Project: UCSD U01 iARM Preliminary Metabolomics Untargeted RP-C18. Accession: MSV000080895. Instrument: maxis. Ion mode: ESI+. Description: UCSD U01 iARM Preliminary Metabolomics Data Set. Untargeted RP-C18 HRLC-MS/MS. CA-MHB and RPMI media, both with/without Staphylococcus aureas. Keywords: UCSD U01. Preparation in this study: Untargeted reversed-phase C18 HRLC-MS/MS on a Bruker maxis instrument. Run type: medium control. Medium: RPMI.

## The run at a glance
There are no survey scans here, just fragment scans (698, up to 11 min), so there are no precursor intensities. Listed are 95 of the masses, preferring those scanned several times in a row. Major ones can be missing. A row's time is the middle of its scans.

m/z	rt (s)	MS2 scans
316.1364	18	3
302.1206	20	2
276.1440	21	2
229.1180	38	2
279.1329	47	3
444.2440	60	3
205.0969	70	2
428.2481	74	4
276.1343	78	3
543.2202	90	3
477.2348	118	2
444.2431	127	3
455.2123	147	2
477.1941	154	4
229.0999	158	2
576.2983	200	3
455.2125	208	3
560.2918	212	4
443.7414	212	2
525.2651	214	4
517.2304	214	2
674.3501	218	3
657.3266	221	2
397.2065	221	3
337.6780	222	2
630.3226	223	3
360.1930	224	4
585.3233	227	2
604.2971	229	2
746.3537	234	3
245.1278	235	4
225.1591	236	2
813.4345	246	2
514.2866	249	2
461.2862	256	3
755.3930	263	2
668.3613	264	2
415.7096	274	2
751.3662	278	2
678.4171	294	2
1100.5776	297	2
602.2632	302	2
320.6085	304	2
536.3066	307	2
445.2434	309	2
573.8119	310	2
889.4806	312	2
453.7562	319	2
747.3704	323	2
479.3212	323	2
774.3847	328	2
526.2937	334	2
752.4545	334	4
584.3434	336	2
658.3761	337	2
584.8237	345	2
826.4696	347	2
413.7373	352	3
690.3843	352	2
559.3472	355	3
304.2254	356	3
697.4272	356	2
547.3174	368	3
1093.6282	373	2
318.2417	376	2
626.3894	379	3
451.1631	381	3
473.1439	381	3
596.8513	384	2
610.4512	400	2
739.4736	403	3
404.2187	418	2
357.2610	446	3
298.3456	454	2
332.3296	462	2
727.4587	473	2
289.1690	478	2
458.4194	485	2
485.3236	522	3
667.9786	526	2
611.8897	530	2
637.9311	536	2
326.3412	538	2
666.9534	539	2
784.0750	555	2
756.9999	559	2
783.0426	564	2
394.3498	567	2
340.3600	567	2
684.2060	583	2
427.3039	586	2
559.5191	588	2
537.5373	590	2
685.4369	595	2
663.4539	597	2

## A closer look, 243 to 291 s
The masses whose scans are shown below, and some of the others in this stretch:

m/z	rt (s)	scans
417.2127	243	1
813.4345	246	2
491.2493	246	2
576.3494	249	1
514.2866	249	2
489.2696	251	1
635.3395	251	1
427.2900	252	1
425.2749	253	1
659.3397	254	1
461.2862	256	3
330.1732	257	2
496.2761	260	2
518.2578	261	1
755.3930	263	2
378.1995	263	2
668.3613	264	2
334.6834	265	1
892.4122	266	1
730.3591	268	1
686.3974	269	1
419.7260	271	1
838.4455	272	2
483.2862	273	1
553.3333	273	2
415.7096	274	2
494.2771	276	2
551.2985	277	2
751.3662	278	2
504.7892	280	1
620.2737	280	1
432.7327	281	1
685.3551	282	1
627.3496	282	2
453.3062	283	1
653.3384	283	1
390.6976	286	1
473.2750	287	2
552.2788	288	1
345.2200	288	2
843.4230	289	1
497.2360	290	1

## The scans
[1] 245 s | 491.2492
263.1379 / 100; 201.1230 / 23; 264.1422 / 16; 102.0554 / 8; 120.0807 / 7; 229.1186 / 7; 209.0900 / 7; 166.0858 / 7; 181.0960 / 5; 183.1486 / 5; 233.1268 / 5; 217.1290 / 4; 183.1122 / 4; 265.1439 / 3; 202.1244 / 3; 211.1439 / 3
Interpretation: Ion formula C24H35N4O7+; adduct and structure open. Estimated probability 1.00.
Fragment ions: m/z 229.1186 C10H17N2O4+ | m/z 217.1290 C8H17N4O3+ | m/z 209.0900 C5H13N4O5+ | m/z 201.1230 C9H17N2O3+ | m/z 183.1486 C10H19N2O+ | m/z 181.0960 C9H13N2O2+ | m/z 166.0858 C9H12NO2+ | m/z 120.0807 C8H10N+ | m/z 102.0554 C4H8NO2+

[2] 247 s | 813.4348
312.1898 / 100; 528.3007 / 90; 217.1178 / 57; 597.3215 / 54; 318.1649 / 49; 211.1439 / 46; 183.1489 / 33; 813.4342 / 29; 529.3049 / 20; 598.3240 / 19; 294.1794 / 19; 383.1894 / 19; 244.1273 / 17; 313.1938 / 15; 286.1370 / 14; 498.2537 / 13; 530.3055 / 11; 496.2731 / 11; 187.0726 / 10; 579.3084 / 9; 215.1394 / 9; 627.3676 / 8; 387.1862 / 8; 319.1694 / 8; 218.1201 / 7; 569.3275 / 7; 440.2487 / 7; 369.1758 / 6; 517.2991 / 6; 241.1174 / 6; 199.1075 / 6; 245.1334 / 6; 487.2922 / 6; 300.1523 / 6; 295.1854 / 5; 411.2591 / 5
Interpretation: Ion C36H61N8O13+, likely [M+H]+ of C36H60N8O13; structure open. Estimated probability 0.81.
Fragment ions: m/z 813.4342 C36H61N8O13+ (precursor) | m/z 183.1489 C10H19N2O+

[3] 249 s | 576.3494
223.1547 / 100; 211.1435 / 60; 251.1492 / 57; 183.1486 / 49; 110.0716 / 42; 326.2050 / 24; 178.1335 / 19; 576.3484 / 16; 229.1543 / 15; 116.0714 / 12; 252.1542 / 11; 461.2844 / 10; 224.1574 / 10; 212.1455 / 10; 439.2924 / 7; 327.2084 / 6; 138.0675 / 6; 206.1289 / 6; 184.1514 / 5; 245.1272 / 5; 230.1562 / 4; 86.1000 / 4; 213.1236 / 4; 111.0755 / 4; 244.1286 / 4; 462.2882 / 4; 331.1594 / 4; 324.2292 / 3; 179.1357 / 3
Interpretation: Ion C28H46N7O6+, likely [M+H]+ of C28H45N7O6; structure open. Estimated probability 1.00. Class: Polypeptides.
Fragment ions: m/z 576.3484 C28H46N7O6+ (precursor) | m/z 461.2844 C23H37N6O4+ | m/z 229.1543 C11H21N2O3+ | m/z 206.1289 C11H16N3O+ | m/z 178.1335 C10H16N3+ | m/z 138.0675 C6H8N3O+ | m/z 116.0714 C5H10NO2+ | m/z 110.0716 C5H8N3+
Candidates for C28H45N7O6 [M+H]+, with the chance of each: CC(C)CC(NC(=O)C1CCCN1C(=O)C(CC(C)C)NC(=O)C(N)Cc1cnc[nH]1)C(=O)N1CCCC1C(=O)O, p=0.13 | CCC(C)C(NC(=O)C1CCCN1C(=O)C(NC(=O)C(N)Cc1cnc[nH]1)C(C)CC)C(=O)N1CCCC1C(=O)O (in silico), p=0.04 | CCC(C)C(NC(=O)C(N)Cc1cnc[nH]1)C(=O)N1CCCC1C(=O)NC(CC(C)C)C(=O)N1CCCC1C(=O)O (in silico), p=0.03 | none of these, p=0.80

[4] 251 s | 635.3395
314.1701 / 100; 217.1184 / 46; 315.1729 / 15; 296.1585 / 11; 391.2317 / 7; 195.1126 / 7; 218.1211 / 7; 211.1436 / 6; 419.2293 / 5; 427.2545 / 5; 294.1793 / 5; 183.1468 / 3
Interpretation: Ion C30H47N6O9+, likely [M+H]+ of C30H46N6O9; structure open. Estimated probability 0.92.
Fragment ions: m/z 211.1436 C11H19N2O2+ | m/z 195.1126 C10H15N2O2+
Candidates for C30H46N6O9 [M+H]+, with the chance of each: CC(C)CC(NC(=O)C1CCCN1C(=O)C1CCC(=O)N1)C(=O)N1CCCC1C(=O)N1CCCC1C(=O)NC(C(=O)O)C(C)O (in silico), p=0.13 | CCC(C)C(NC(=O)C1CCCN1C(=O)C1CCC(=O)N1)C(=O)N1CCCC1C(=O)N1CCCC1C(=O)NC(C(=O)O)C(C)O (in silico), p=0.03 | none of these, p=0.84

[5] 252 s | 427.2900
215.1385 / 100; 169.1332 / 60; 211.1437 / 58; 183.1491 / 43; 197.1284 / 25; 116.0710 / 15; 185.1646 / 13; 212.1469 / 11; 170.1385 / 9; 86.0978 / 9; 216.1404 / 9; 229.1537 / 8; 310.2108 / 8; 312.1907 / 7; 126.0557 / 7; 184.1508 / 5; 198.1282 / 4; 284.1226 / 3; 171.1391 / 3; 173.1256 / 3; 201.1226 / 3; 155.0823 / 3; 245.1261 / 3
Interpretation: Ion C21H39N4O5+, likely [M+H]+ of C21H38N4O5; structure open. Estimated probability 0.92.
Fragment ions: m/z 312.1907 C15H26N3O4+ | m/z 310.2108 C16H28N3O3+ | m/z 229.1537 C11H21N2O3+ | m/z 215.1385 C10H19N2O3+ | m/z 211.1437 C11H19N2O2+ | m/z 197.1284 C10H17N2O2+ | m/z 185.1646 C10H21N2O+ | m/z 183.1491 C10H19N2O+ | m/z 169.1332 C9H17N2O+ | m/z 126.0557 C6H8NO2+ | m/z 116.0710 C5H10NO2+ | m/z 86.0978 C5H12N+
Candidates for C21H38N4O5 [M+H]+, with the chance of each: CC(C)CC(NC(=O)C(N)C(C)C)C(=O)N1CCCC1C(=O)NC(C(=O)O)C(C)C, p=0.23 | CCC(C)C(NC(=O)C(N)C(C)C)C(=O)N1CCCC1C(=O)NC(C(=O)O)C(C)C (in silico), p=0.09 | none of these, p=0.68

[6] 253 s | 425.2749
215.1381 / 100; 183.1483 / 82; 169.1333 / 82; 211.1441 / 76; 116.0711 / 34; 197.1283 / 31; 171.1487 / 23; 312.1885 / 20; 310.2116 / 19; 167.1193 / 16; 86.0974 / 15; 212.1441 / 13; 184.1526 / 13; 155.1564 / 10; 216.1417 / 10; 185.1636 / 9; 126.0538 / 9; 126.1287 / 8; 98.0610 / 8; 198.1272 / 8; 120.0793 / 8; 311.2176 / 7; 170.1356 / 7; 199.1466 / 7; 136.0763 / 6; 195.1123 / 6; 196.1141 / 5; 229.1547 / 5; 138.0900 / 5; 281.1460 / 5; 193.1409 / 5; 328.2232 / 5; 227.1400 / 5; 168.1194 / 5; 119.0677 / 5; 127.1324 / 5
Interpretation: Ion C21H37N4O5+, likely [M+H]+ of C21H36N4O5; structure open. Estimated probability 0.95.
Fragment ions: m/z 328.2232 C16H30N3O4+ | m/z 310.2116 C16H28N3O3+ | m/z 229.1547 C11H21N2O3+ | m/z 227.1400 C11H19N2O3+ | m/z 215.1381 C10H19N2O3+ | m/z 212.1441 C15H18N+ | m/z 211.1441 C11H19N2O2+ | m/z 198.1272 C14H16N+ | m/z 197.1283 C10H17N2O2+ | m/z 196.1141 C14H14N+ | m/z 195.1123 C10H15N2O2+ | m/z 185.1636 C10H21N2O+ | m/z 183.1483 C10H19N2O+ | m/z 171.1487 C9H19N2O+ | m/z 169.1333 C9H17N2O+ | m/z 167.1193 C9H15N2O+ | m/z 155.1564 C9H19N2+ | m/z 136.0763 C8H10NO+ | m/z 126.1287 C8H16N+ | m/z 116.0711 C5H10NO2+ | m/z 98.0610 C5H8NO+ | m/z 86.0974 C5H12N+
Candidates for C21H36N4O5 [M+H]+, with the chance of each: CC(C)CC(N)C(=O)N1CCCC1C(=O)NC(C(=O)N1CCCC1C(=O)O)C(C)C (in silico), p=0.14 | CCC(C)C(N)C(=O)N1CCCC1C(=O)NC(C(=O)N1CCCC1C(=O)O)C(C)C (in silico), p=0.04 | none of these, p=0.82

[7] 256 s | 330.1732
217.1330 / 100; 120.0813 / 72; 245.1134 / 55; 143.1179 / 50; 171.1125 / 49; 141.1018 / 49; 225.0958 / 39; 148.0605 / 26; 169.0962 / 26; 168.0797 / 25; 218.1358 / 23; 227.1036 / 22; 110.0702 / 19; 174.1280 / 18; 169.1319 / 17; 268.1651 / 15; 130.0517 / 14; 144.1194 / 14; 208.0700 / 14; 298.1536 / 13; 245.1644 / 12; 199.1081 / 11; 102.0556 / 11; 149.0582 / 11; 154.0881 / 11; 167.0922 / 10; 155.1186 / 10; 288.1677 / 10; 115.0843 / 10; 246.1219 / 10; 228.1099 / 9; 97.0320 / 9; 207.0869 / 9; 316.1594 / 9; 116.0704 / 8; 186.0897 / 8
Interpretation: Low-mass fragments fit 116.0704 C5H10NO2+, 102.0556 C4H8NO2+.

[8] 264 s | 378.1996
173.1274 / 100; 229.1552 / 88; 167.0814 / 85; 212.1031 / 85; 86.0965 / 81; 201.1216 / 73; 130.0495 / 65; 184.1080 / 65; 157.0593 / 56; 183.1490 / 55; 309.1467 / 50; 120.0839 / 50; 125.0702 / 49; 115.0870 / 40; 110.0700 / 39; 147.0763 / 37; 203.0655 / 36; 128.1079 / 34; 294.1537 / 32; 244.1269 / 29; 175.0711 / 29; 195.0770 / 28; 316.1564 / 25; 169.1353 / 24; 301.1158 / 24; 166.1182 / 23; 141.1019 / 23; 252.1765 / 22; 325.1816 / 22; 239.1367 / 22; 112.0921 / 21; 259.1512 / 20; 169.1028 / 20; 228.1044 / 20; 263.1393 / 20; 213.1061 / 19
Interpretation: Low-mass fragments fit 115.0870 C5H11N2O+, 86.0965 C5H12N+. Often a marker: 86.0965 (leucine or isoleucine immonium); isomers are possible.

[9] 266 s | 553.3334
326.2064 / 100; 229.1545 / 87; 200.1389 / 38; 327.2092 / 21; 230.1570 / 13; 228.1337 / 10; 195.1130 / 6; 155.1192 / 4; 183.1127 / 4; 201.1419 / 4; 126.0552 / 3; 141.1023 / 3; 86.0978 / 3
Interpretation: Tentatively CCC(C)C(NC(=O)C(N)CC(N)=O)C(=O)N1CCCC1C(=O)N1CCCC1C(=O)NC(CC(C)C)C(=O)O or a related isomer (C26H44N6O7, [M+H]+). Estimated probability 0.53. Class: Polypeptides.
Fragment ions: m/z 229.1545 C11H21N2O3+ | m/z 200.1389 C9H18N3O2+ | m/z 195.1130 C10H15N2O2+ | m/z 183.1127 C9H15N2O2+ | m/z 155.1192 C8H15N2O+

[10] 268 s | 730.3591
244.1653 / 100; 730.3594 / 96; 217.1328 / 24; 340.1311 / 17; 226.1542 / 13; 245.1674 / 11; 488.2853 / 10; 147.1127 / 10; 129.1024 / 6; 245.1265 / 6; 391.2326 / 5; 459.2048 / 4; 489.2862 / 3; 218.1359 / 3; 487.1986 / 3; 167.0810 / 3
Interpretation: Ion C35H52N7O8S+, likely [M+H]+ of C35H51N7O8S; structure open. Estimated probability 0.96.
Fragment ions: m/z 730.3594 C35H52N7O8S+ (precursor) | m/z 245.1265 C9H17N4O4+ | m/z 244.1653 C11H22N3O3+ | m/z 147.1127 C6H15N2O2+ | m/z 129.1024 C6H13N2O+
Candidates for C35H51N7O8S [M+H]+, with the chance of each: CSCCC(NC(=O)C1CCC(=O)N1)C(=O)N1CCCC1C(=O)NC(Cc1ccccc1)C(=O)N1CCCC1C(=O)NC(CCCCN)C(=O)O (in silico), p=0.23 | none of these, p=0.77

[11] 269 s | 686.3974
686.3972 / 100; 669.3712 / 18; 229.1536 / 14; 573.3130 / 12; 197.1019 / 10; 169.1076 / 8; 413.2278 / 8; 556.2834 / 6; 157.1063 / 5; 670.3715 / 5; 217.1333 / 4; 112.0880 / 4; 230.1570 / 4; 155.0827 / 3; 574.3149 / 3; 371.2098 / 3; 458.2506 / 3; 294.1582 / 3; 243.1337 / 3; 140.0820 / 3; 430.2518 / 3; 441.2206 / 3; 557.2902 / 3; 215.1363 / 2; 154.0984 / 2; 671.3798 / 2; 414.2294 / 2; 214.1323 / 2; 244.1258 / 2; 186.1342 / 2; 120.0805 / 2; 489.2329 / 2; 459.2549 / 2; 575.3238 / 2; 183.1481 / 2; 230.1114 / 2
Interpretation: Tentatively CCC(C)C(NC(=O)C1CCCN1C(=O)C(Cc1ccccc1)NC(=O)C1CCCN1C(=O)CNC(=O)C(N)CCCNC(=N)N)C(=O)O or a related isomer (C33H51N9O7, [M+H]+). Estimated probability 0.63.
Fragment ions: m/z 686.3972 C33H52N9O7+ (precursor) | m/z 670.3715 C32H48N9O7+ | m/z 669.3712 C33H49N8O7+ | m/z 575.3238 C28H43N6O7+ | m/z 573.3130 C27H41N8O6+ | m/z 441.2206 C17H29N8O6+ | m/z 217.1333 C13H17N2O+ | m/z 155.0827 C7H11N2O2+ | m/z 154.0984 C7H12N3O+ | m/z 140.0820 C6H10N3O+ | m/z 120.0805 C8H10N+ | m/z 112.0880 C5H10N3+

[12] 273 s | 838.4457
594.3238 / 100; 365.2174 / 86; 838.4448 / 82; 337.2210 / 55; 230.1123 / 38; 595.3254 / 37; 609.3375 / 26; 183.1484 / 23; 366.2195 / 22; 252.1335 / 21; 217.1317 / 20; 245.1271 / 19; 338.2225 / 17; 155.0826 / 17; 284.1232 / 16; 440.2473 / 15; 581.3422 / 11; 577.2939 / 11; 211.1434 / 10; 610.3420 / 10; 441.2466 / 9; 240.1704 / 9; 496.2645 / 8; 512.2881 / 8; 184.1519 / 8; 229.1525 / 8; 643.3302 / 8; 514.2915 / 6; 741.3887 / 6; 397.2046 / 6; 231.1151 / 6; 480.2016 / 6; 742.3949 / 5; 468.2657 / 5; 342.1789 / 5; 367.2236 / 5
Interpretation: Tentatively CCC(C)C(NC(=O)C1CCCN1C(=O)CNC(=O)C1CCCN1C(=O)C(Cc1ccccc1)NC(=O)C1CCCN1)C(=O)N1CCCC1C(=O)NC(CC(N)=O)C(=O)O or a related isomer (C41H59N9O10, [M+H]+). Estimated probability 0.51. Class: Peptidomimetics.
Fragment ions: m/z 838.4448 C41H60N9O10+ (precursor) | m/z 155.0826 C7H11N2O2+

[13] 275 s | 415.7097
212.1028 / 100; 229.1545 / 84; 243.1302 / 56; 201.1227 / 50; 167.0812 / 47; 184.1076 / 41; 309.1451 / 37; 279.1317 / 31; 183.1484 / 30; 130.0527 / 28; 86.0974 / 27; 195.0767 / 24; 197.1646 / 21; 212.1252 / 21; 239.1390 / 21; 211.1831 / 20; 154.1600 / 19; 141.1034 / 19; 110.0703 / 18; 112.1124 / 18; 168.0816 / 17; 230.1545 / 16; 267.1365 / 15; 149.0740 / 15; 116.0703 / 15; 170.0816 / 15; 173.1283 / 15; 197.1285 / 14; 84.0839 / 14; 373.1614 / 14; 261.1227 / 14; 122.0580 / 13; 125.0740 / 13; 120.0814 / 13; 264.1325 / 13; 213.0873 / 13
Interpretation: Low-mass fragments fit 154.1600 C10H20N+, 116.0703 C5H10NO2+, 112.1124 C7H14N+, 86.0974 C5H12N+. Often a marker: 86.0974 (leucine or isoleucine immonium); isomers are possible.

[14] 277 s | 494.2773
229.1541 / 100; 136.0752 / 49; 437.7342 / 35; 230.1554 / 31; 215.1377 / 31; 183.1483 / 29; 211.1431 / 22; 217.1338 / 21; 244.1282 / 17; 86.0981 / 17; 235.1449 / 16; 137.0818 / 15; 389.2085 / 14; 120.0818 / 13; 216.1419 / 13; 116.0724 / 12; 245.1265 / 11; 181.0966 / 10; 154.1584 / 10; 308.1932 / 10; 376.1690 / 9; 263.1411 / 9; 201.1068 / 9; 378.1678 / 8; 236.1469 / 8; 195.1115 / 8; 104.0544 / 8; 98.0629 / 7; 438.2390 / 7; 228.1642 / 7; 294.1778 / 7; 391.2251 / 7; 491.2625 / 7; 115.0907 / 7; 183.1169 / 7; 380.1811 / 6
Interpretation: Low-mass fragments fit 154.1584 C10H20N+, 116.0724 C5H10NO2+, 86.0981 C5H12N+. Often a marker: 86.0981 (leucine or isoleucine immonium); isomers are possible.

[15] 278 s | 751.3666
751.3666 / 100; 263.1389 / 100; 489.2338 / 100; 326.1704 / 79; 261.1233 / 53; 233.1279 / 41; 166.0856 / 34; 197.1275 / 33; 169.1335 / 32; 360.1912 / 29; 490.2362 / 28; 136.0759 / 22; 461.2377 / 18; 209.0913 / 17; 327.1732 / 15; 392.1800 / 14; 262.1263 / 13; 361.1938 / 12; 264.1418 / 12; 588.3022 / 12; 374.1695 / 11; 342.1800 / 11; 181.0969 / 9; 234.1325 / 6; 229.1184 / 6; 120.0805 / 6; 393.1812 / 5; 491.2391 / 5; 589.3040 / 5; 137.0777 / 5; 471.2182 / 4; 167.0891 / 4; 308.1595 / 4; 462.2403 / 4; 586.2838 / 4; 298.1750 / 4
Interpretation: [M+H]+ of C38H50N6O10; probably CC(C)C(NC(=O)C1CCCN1C(=O)C(N)Cc1ccc(O)cc1)C(=O)NC(CCC(=O)O)C(=O)N1CCCC1C(=O)NC(Cc1ccccc1)C(=O)O or a near isomer. Estimated probability 0.78. Class: Carboxylic acids and derivatives.
Fragment ions: m/z 751.3666 C38H51N6O10+ (precursor) | m/z 181.0969 C9H13N2O2+ | m/z 169.1335 C9H17N2O+ | m/z 136.0759 C8H10NO+ | m/z 120.0805 C8H10N+

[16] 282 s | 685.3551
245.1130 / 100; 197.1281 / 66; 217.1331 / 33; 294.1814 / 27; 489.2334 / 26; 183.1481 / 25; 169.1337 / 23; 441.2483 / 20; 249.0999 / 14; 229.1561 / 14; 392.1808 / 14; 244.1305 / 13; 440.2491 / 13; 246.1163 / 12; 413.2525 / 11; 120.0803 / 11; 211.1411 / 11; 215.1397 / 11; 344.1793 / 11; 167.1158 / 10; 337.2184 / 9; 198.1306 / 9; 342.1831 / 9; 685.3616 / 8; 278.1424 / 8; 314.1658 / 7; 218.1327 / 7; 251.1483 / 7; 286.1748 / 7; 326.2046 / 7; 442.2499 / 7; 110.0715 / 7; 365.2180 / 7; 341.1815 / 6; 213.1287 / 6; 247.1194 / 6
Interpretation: Ion C34H49N6O9+, likely [M+H]+ of C34H48N6O9; structure open. Estimated probability 0.93.
Fragment ions: m/z 685.3616 C34H49N6O9+ (precursor) | m/z 326.2046 C11H28N5O6+ | m/z 244.1305 C10H18N3O4+ | m/z 229.1561 C11H21N2O3+ | m/z 217.1331 C13H17N2O+ | m/z 215.1397 C10H19N2O3+ | m/z 213.1287 C15H17O+ | m/z 211.1411 C6H19N4O4+ | m/z 197.1281 C10H17N2O2+ | m/z 169.1337 C9H17N2O+ | m/z 167.1158 C4H15N4O3+ | m/z 120.0803 C8H10N+ | m/z 110.0715 C5H8N3+

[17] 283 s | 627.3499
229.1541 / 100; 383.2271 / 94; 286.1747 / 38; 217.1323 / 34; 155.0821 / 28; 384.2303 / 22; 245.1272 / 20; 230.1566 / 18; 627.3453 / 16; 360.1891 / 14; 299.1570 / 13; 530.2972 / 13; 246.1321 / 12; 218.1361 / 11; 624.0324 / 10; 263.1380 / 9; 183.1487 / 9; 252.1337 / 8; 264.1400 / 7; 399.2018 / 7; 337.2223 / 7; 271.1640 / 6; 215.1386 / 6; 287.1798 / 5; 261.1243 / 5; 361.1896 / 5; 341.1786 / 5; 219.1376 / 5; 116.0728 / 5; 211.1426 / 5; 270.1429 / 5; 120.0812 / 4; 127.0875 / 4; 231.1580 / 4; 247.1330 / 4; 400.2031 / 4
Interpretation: Tentatively Isoleucine, L-prolyl-phenylalanyl-prolylglycyl-prolyl-, CCC(C)C(NC(=O)C1CCCN1C(=O)CNC(=O)C1CCCN1C(=O)C(Cc1ccccc1)NC(=O)C1CCCN1)C(=O)O or a related isomer (C32H46N6O7, [M+H]+). Estimated probability 0.69. Class: Polypeptides.
Fragment ions: m/z 627.3453 C32H47N6O7+ (precursor) | m/z 530.2972 C27H40N5O6+ | m/z 264.1400 C18H18NO+ | m/z 261.1243 C14H17N2O3+ | m/z 246.1321 C11H20NO5+ | m/z 229.1541 C11H21N2O3+ | m/z 215.1386 C10H19N2O3+ | m/z 183.1487 C10H19N2O+ | m/z 155.0821 C7H11N2O2+ | m/z 127.0875 C6H11N2O+ | m/z 120.0812 C8H10N+ | m/z 116.0728 C5H10NO2+

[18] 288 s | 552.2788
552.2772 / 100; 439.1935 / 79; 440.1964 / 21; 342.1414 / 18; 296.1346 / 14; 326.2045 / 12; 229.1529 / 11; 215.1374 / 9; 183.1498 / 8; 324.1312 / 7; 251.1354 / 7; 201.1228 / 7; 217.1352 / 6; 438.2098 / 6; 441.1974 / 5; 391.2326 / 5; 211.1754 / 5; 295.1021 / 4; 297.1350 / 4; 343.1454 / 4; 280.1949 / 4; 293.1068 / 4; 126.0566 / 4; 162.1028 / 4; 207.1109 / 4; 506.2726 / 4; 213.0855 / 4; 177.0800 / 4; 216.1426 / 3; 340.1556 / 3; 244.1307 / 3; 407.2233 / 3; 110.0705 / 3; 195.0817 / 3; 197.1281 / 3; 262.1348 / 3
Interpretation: Ion C27H39N5NaO6+, likely [M+Na]+ of C27H39N5O6; structure open. Estimated probability 0.92. Class: Polypeptides.
Fragment ions: m/z 552.2772 C27H39N5NaO6+ (precursor) | m/z 506.2726 C26H37N5NaO4+ | m/z 439.1935 C21H28N4NaO5+ | m/z 438.2098 C21H29N5NaO4+ | m/z 217.1352 C13H17N2O+ | m/z 195.0817 C14H11O+ | m/z 183.1498 C10H19N2O+ | m/z 162.1028 C9H12N3+ | m/z 126.0566 C6H8NO2+
Candidates for C27H39N5O6 [M+Na]+, with the chance of each: CCC(C)C(NC(=O)C1CCCN1C(=O)C(Cc1ccccc1)NC(=O)C1CCCN1C(=O)CN)C(=O)O, p=0.48 | CC(C)CC(NC(=O)C1CCCN1C(=O)C(Cc1ccccc1)NC(=O)C1CCCN1C(=O)CN)C(=O)O, p=0.11 | none of these, p=0.41

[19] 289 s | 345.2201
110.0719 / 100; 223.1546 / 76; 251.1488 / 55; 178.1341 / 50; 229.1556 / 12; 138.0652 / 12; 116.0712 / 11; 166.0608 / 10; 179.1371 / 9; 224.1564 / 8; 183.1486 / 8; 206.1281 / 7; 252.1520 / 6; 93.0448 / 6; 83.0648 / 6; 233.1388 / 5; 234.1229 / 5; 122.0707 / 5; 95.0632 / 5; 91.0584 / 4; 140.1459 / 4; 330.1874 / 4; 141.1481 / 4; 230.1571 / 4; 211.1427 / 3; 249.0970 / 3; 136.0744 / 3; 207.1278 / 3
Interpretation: Reads as magnesium adduct ion (MgC13H34N2O5Na+). Estimated probability 0.51.

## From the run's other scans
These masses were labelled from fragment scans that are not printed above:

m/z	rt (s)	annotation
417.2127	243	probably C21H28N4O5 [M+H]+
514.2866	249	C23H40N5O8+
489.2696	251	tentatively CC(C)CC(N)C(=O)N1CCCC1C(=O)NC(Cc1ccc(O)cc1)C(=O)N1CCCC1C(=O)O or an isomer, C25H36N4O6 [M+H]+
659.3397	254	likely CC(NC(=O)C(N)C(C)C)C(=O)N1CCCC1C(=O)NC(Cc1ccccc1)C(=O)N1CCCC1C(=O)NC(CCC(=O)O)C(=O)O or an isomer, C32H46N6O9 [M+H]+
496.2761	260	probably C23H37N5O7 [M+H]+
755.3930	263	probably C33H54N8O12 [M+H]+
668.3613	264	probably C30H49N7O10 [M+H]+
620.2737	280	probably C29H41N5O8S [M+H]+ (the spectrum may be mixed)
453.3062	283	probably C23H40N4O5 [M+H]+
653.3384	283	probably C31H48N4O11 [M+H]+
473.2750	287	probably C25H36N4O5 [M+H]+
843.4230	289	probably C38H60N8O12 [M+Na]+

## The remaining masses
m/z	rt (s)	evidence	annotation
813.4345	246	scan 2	probably C36H60N8O13 [M+H]+
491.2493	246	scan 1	C24H35N4O7+
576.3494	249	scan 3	probably C28H45N7O6 [M+H]+
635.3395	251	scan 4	probably C30H46N6O9 [M+H]+
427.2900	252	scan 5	probably C21H38N4O5 [M+H]+
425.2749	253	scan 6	probably C21H36N4O5 [M+H]+
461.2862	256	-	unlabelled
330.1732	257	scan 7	unlabelled
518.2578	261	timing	probably [M+Na]+ of the molecule that gives 496.2761 (C23H37N5O7)
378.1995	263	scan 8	unlabelled
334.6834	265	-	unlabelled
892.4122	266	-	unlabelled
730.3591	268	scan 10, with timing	probably C35H51N7O8S [M+H]+, though it may just be [M+2Na-H]+ of the molecule that gives 686.3974 (C33H51N9O7)
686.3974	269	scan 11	tentatively CCC(C)C(NC(=O)C1CCCN1C(=O)C(Cc1ccccc1)NC(=O)C1CCCN1C(=O)CNC(=O)C(N)CCCNC(=N)N)C(=O)O or an isomer, C33H51N9O7 [M+H]+
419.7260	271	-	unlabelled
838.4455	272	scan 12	tentatively CCC(C)C(NC(=O)C1CCCN1C(=O)CNC(=O)C1CCCN1C(=O)C(Cc1ccccc1)NC(=O)C1CCCN1)C(=O)N1CCCC1C(=O)NC(CC(N)=O)C(=O)O or an isomer, C41H59N9O10 [M+H]+
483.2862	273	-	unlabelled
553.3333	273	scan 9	tentatively CCC(C)C(NC(=O)C(N)CC(N)=O)C(=O)N1CCCC1C(=O)N1CCCC1C(=O)NC(CC(C)C)C(=O)O or an isomer, C26H44N6O7 [M+H]+
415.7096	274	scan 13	unlabelled
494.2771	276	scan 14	unlabelled
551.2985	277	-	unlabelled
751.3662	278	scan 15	likely CC(C)C(NC(=O)C1CCCN1C(=O)C(N)Cc1ccc(O)cc1)C(=O)NC(CCC(=O)O)C(=O)N1CCCC1C(=O)NC(Cc1ccccc1)C(=O)O or an isomer, C38H50N6O10 [M+H]+
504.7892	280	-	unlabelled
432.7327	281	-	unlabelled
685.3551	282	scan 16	probably C34H48N6O9 [M+H]+
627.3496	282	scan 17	tentatively Isoleucine, L-prolyl-phenylalanyl-prolylglycyl-prolyl- or an isomer, C32H46N6O7 [M+H]+
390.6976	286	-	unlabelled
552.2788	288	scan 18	probably C27H39N5O6 [M+Na]+
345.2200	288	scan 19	probably a magnesium adduct ion
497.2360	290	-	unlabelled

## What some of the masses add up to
- At 260 s, 2 masses probably come from one molecule, C23H37N5O7: 496.2761 [M+H]+ and 518.2578 [M+Na]+.